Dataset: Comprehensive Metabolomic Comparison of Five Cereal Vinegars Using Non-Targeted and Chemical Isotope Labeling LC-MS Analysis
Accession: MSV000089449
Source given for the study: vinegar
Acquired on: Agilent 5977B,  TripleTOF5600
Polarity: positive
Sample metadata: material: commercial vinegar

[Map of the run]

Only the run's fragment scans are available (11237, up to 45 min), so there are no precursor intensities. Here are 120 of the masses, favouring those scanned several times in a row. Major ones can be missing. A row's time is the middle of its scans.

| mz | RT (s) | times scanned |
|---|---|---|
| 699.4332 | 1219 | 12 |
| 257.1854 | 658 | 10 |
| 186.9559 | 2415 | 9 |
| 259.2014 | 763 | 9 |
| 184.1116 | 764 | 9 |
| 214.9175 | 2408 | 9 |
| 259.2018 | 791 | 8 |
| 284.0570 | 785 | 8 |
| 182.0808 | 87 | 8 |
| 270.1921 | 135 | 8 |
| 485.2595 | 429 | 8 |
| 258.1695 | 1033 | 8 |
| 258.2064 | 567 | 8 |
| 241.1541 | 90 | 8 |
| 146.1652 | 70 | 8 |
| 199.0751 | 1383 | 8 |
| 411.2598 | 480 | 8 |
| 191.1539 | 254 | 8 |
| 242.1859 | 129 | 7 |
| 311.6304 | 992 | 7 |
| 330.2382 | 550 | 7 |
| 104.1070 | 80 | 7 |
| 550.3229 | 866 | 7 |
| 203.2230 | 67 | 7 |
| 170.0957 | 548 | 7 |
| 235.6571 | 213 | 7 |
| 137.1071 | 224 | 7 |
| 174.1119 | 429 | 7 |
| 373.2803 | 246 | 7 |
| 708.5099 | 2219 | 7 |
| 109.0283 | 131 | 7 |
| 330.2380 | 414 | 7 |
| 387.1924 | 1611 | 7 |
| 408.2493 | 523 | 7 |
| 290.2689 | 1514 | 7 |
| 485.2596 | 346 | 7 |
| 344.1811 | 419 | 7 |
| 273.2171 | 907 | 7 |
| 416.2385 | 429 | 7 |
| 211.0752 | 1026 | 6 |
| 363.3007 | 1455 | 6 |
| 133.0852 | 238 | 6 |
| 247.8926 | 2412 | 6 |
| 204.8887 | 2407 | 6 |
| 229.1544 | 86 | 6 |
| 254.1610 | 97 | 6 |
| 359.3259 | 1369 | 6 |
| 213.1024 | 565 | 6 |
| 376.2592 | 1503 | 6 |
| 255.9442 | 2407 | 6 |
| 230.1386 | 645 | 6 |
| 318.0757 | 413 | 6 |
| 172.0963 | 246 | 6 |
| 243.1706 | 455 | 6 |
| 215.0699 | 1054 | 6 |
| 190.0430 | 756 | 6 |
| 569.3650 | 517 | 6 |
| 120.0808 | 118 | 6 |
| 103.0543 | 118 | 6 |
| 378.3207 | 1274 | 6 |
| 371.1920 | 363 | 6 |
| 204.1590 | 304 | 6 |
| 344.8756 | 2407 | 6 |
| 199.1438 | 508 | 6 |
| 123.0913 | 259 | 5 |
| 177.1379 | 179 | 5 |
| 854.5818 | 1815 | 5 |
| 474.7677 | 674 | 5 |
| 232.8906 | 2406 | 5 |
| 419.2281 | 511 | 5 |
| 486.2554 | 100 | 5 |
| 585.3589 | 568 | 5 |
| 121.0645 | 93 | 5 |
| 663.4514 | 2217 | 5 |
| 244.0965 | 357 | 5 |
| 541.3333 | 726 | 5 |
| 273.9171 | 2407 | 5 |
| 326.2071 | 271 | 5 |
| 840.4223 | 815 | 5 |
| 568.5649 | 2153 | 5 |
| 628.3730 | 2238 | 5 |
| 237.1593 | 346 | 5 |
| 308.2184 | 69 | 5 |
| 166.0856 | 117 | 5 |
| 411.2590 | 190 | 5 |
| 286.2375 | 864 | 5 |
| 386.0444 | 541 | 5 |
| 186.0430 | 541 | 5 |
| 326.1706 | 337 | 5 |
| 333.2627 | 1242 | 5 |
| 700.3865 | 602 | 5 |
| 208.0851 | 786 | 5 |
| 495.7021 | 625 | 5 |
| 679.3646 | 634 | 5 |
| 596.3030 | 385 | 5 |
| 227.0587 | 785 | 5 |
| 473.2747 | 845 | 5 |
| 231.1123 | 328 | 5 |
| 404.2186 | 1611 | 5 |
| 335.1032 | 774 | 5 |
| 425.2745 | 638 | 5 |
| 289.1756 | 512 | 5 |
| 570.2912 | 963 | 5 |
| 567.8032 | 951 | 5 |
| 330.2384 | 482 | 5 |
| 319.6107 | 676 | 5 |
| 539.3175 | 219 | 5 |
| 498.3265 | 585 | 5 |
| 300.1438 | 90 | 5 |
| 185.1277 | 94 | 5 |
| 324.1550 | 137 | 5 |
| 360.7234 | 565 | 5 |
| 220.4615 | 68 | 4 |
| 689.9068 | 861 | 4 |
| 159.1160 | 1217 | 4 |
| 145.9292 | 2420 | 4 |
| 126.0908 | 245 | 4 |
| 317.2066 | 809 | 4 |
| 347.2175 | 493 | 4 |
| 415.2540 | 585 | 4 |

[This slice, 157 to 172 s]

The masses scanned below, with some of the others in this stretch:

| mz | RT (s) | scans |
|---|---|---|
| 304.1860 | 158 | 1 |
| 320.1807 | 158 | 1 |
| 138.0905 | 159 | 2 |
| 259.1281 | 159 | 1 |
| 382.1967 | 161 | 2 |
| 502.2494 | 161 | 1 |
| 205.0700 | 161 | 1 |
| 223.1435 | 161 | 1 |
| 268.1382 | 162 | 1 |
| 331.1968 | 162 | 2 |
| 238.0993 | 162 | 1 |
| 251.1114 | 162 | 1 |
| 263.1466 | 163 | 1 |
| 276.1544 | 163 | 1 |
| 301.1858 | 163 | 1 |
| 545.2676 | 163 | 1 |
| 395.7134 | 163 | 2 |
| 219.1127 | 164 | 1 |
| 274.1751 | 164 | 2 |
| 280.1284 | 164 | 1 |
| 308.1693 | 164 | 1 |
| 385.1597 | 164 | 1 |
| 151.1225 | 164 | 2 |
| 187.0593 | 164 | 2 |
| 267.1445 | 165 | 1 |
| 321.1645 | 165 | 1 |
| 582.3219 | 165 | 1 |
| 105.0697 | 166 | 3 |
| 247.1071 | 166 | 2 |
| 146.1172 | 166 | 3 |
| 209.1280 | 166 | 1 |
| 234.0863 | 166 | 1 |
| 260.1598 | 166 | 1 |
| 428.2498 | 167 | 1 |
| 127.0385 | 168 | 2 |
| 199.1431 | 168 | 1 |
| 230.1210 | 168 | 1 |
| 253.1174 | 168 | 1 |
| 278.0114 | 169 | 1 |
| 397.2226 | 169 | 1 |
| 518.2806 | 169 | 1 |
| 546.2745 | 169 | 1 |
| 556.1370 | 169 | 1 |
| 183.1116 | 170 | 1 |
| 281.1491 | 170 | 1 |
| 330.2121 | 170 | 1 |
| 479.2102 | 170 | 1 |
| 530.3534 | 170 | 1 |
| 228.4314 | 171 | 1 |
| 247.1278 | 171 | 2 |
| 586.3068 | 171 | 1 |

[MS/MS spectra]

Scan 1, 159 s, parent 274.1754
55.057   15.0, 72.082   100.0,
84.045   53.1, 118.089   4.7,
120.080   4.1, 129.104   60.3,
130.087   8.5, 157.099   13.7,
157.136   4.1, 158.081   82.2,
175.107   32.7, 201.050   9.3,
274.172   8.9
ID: The ion is C12H24N3O4+. A better scan would help confirm this.

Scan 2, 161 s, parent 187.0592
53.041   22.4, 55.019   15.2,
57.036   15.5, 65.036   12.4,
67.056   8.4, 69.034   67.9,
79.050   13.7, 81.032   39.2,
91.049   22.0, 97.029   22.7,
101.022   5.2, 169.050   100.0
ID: Ion formula probably C8H11O5+. Confidence 0.86.
Fragment ions: 55.019: C3H3O+ | 69.034: C4H5O+ | 97.029: C5H5O2+ (loss of C3H6O3) | 169.050: C8H9O4+ (loss of H2O)

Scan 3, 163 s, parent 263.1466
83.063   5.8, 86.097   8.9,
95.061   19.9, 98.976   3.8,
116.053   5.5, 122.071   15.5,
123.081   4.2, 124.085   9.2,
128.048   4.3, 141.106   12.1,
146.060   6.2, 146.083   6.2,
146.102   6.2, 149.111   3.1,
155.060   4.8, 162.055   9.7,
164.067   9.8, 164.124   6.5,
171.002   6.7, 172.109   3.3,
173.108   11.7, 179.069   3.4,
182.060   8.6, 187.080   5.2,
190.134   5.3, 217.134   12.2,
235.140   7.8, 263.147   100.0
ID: By mass alone: 122.071 C6H8N3+, 86.097 C5H12N+. Commonly read as 86.097 (leucine or isoleucine immonium), though other structures fit.

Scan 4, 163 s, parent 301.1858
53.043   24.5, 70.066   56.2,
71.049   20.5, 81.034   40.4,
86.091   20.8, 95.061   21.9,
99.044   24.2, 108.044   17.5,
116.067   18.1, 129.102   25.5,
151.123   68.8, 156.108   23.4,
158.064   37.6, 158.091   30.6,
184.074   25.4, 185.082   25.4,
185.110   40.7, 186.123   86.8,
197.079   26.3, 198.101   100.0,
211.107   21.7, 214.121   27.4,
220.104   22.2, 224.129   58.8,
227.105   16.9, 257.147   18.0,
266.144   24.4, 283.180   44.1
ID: By mass alone: 151.123 C9H15N2+, 95.061 C5H7N2+, 81.034 C5H5O+. Formula candidates: C13H25N4O4+ 0.10.

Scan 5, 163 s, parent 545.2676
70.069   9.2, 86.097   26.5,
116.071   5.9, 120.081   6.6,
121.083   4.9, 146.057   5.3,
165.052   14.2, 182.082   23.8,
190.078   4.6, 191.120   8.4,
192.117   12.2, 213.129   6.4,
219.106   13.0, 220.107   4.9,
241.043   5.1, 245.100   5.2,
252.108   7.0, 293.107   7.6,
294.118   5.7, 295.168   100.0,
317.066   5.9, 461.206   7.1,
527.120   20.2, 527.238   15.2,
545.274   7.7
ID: By mass alone: 120.081 C8H10N+, 116.071 C5H10NO2+, 86.097 C5H12N+. Commonly read as 86.097 (leucine or isoleucine immonium), though other structures fit.

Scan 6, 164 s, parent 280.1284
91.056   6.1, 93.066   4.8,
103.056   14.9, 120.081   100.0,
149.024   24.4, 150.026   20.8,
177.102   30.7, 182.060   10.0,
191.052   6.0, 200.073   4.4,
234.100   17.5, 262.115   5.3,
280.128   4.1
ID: C13H18N3O4+; most likely C13H17N3O4 as [M+H]+. No structure assigned. Confidence 0.96.
Candidates for C13H17N3O4 [M+H]+, with the chance of each: 0.26 Gly-Phe-Gly, NCC(=O)NC(Cc1ccccc1)C(=O)NCC(=O)O | 0.74 something else
Fragment ions: 93.066: C2H9N2O2+ | 120.081: C8H10N+ | 149.024: C8H5O3+ | 177.102: C10H13N2O+ | 182.060: C12H8NO+ | 234.100: C12H14N2O3+• | 280.128: C13H18N3O4+ (precursor)

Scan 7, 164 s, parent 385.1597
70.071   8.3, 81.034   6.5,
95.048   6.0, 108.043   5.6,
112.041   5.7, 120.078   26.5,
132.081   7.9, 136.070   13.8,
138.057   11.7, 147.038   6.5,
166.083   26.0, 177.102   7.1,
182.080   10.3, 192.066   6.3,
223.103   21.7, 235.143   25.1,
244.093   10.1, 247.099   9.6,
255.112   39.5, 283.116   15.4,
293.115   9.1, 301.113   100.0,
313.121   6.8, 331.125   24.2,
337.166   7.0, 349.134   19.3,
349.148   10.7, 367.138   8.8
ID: C17H25N2O8+; most likely C17H24N2O8 as [M+H]+. No structure assigned. Confidence 0.93. Class: Carboxylic acids and derivatives.
Fragment ions: 81.034: C5H5O+ | 132.081: C9H10N+ | 177.102: C10H13N2O+ | 182.080: C9H12NO3+ | 192.066: C10H10NO3+ | 235.143: C13H19N2O2+ | 244.093: C11H16O6+• | 255.112: C15H15N2O2+ | 283.116: C9H19N2O8+ | 293.115: C14H17N2O5+ (loss of C3H8O3) | 331.125: C14H21NO8+•

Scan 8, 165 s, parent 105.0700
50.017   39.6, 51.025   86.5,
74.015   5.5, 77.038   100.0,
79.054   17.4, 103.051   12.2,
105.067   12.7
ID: The ion is C8H9+. A better scan would help confirm this. Some main peaks are unassigned, so the spectrum may be mixed.

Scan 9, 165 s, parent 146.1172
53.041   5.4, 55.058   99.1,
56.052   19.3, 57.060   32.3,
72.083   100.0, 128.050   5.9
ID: The ion is C7H16NO2+. Some main peaks are unassigned, so the spectrum may be mixed.

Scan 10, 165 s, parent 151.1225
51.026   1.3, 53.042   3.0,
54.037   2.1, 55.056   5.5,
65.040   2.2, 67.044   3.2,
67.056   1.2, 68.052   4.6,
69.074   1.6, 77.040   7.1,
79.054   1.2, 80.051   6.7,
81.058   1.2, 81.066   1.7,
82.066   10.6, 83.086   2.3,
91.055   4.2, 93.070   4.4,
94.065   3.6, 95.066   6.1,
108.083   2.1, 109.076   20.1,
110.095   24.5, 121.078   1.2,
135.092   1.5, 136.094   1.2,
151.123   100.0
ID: Ion formula probably C9H15N2+. The call may need more than this one scan.

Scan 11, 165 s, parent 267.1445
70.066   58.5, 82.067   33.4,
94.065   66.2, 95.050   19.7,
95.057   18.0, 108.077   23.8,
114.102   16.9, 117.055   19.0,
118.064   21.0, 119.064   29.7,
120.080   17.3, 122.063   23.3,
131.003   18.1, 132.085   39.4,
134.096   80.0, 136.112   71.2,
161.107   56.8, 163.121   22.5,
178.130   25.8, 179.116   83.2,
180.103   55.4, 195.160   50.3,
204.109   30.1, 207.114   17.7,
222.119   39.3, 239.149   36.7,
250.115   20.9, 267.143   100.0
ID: By mass alone: 161.107 C10H13N2+, 136.112 C9H14N+, 134.096 C9H12N+, 120.080 C8H10N+, 117.055 C5H9O3+, 114.102 C5H12N3+, 94.065 C6H8N+, 70.066 C4H8N+. Commonly read as 120.080 (phenylalanine immonium), 70.066 (proline immonium), though other structures fit.

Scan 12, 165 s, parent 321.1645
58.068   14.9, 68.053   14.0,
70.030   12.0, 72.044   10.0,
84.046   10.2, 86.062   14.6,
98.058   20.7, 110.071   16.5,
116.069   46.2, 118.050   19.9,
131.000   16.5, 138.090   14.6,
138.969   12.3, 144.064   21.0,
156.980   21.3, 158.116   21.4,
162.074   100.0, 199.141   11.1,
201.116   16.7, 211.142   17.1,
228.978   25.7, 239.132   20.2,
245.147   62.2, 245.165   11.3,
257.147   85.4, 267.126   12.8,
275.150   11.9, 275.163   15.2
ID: By mass alone: 118.050 C4H8NO3+, 72.044 C3H6NO+, 70.030 C3H4NO+.

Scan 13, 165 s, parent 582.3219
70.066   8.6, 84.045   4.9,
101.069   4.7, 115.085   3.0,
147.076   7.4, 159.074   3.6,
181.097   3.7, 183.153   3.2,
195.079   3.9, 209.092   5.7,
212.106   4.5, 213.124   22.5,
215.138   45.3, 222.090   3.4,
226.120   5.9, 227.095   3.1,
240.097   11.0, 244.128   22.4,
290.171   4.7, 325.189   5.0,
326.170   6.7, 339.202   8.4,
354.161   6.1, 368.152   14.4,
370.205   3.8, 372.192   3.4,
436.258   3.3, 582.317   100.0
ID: By mass alone: 147.076 C5H11N2O3+, 84.045 C4H6NO+, 70.066 C4H8N+. Commonly read as 70.066 (proline immonium), though other structures fit.

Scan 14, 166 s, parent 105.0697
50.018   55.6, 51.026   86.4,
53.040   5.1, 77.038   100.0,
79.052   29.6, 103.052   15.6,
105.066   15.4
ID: The ion is C8H9+. A better scan would help confirm this. Some main peaks are unassigned, so the spectrum may be mixed.

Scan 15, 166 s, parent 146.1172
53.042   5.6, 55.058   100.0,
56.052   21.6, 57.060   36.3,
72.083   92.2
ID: Ion formula probably C7H16NO2+. The call may need more than this one scan. Some main peaks are unassigned, so the spectrum may be mixed.

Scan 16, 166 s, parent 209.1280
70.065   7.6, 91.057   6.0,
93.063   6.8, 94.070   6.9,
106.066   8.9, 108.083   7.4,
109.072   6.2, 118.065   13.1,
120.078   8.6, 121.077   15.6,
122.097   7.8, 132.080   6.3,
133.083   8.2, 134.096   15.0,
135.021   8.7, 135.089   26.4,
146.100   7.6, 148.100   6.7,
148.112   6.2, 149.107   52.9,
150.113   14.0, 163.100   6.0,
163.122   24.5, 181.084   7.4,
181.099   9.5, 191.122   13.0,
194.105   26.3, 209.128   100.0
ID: The ion is C11H17N2O2+.

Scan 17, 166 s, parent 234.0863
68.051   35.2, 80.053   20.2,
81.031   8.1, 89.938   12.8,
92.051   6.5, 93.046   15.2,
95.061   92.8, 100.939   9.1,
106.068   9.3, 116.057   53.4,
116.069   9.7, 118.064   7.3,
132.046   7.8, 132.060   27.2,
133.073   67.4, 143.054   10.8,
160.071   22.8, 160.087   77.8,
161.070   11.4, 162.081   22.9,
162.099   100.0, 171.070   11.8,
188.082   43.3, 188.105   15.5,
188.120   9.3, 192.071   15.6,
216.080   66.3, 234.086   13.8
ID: C11H12N3O3+; most likely C11H11N3O3 as [M+H]+. No structure assigned.

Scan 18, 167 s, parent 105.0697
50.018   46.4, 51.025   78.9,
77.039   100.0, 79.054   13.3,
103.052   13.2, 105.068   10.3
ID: The ion is C8H9+. A better scan would help confirm this. Some main peaks are unassigned, so the spectrum may be mixed.

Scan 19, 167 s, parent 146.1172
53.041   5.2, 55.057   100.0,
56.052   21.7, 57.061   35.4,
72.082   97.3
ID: The ion is C7H16NO2+. Some main peaks are unassigned, so the spectrum may be mixed.

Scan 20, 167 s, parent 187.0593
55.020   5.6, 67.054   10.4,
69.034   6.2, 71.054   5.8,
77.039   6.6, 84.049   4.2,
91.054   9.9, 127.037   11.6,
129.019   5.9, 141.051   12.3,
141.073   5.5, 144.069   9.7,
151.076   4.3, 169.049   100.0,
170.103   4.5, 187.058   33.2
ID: C8H11O5+; most likely C8H10O5 as [M+H]+. No structure assigned. Confidence 0.83.
Fragment ions: 67.054: C5H7+ | 69.034: C4H5O+ | 77.039: C6H5+ | 91.054: C7H7+ (loss of CH4O5) | 129.019: C5H5O4+ (loss of C3H6O) | 169.049: C8H9O4+ (loss of H2O) | 187.058: C8H11O5+ (precursor)

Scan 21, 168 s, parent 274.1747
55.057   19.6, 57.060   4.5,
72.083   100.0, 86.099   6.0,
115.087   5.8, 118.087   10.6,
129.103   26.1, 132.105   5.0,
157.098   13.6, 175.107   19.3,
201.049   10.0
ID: Ion formula probably C12H24N3O4+. A better scan would help confirm this. Some main peaks are unassigned, so the spectrum may be mixed.

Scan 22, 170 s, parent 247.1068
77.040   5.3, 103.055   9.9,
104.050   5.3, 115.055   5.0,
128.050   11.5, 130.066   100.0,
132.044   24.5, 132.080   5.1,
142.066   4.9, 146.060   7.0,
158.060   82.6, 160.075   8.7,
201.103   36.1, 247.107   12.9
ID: C13H15N2O3+; most likely C13H14N2O3 as [M+H]+. No structure assigned. Confidence 0.94. Class: Carboxylic acids and derivatives.
Candidates for C13H14N2O3 [M+H]+, with the chance of each: 0.10 CC1NC(C(=O)O)CC12C(=O)Nc1ccccc12 (in silico) | 0.03 CC1NC(C)C2(OC1=O)C(=O)Nc1ccccc12 (in silico) | 0.87 something else
Fragment ions: 103.055: C8H7+ | 104.050: C7H6N+ | 115.055: C9H7+ | 128.050: C9H6N+ | 130.066: C9H8N+ | 132.044: C8H6NO+ | 132.080: C9H10N+ | 142.066: C10H8N+ | 146.060: C9H8NO+ | 158.060: C10H8NO+ (loss of C3H7NO2) | 160.075: C10H10NO+ (loss of C3H5NO2) | 201.103: C12H13N2O+ (loss of CH2O2) | 247.107: C13H15N2O3+ (precursor)

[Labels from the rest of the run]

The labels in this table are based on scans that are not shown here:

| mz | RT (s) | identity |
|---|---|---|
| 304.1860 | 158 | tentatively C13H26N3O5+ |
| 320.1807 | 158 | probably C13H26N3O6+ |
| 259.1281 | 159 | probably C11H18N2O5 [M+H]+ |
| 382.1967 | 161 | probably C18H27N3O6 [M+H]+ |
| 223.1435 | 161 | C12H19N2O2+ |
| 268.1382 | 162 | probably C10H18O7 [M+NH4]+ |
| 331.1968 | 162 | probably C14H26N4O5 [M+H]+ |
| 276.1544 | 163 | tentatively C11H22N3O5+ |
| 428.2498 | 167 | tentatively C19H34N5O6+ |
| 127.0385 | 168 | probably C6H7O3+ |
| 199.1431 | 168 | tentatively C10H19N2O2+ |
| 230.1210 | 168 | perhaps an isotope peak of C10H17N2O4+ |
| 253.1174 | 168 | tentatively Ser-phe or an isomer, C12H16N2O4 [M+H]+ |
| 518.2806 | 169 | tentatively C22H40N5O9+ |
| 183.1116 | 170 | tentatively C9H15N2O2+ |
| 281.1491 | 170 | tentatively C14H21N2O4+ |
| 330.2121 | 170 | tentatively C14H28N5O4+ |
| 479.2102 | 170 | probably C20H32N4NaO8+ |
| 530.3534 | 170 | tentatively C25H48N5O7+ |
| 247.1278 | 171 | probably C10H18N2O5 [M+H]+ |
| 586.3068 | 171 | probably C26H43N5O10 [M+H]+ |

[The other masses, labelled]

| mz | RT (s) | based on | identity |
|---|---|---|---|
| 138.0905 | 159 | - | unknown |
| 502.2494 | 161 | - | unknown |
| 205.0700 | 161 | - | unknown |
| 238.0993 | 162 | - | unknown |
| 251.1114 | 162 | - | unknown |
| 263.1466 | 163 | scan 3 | unknown |
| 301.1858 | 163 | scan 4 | unknown |
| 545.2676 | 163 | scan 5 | unknown |
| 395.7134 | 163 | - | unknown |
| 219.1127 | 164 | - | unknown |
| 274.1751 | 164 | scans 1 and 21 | probably C12H24N3O4+ |
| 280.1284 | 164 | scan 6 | probably C13H17N3O4 [M+H]+ |
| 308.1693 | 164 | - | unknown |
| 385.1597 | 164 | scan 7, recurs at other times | probably C17H24N2O8 [M+H]+ (perhaps background, or a peak's tail) |
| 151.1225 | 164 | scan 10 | tentatively C9H15N2+ |
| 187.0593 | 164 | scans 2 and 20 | probably C8H10O5 [M+H]+ |
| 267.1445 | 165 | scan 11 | unknown |
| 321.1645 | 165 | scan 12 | unknown |
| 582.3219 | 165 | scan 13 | unknown |
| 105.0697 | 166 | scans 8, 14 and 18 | probably C8H9+ (the spectrum may be mixed) |
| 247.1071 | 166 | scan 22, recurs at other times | probably C13H14N2O3 [M+H]+ (perhaps background, or a peak's tail) |
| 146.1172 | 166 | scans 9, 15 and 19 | probably C7H16NO2+ (the spectrum may be mixed) |
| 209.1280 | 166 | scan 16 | probably C11H17N2O2+ |
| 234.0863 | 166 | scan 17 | probably C11H11N3O3 [M+H]+ |
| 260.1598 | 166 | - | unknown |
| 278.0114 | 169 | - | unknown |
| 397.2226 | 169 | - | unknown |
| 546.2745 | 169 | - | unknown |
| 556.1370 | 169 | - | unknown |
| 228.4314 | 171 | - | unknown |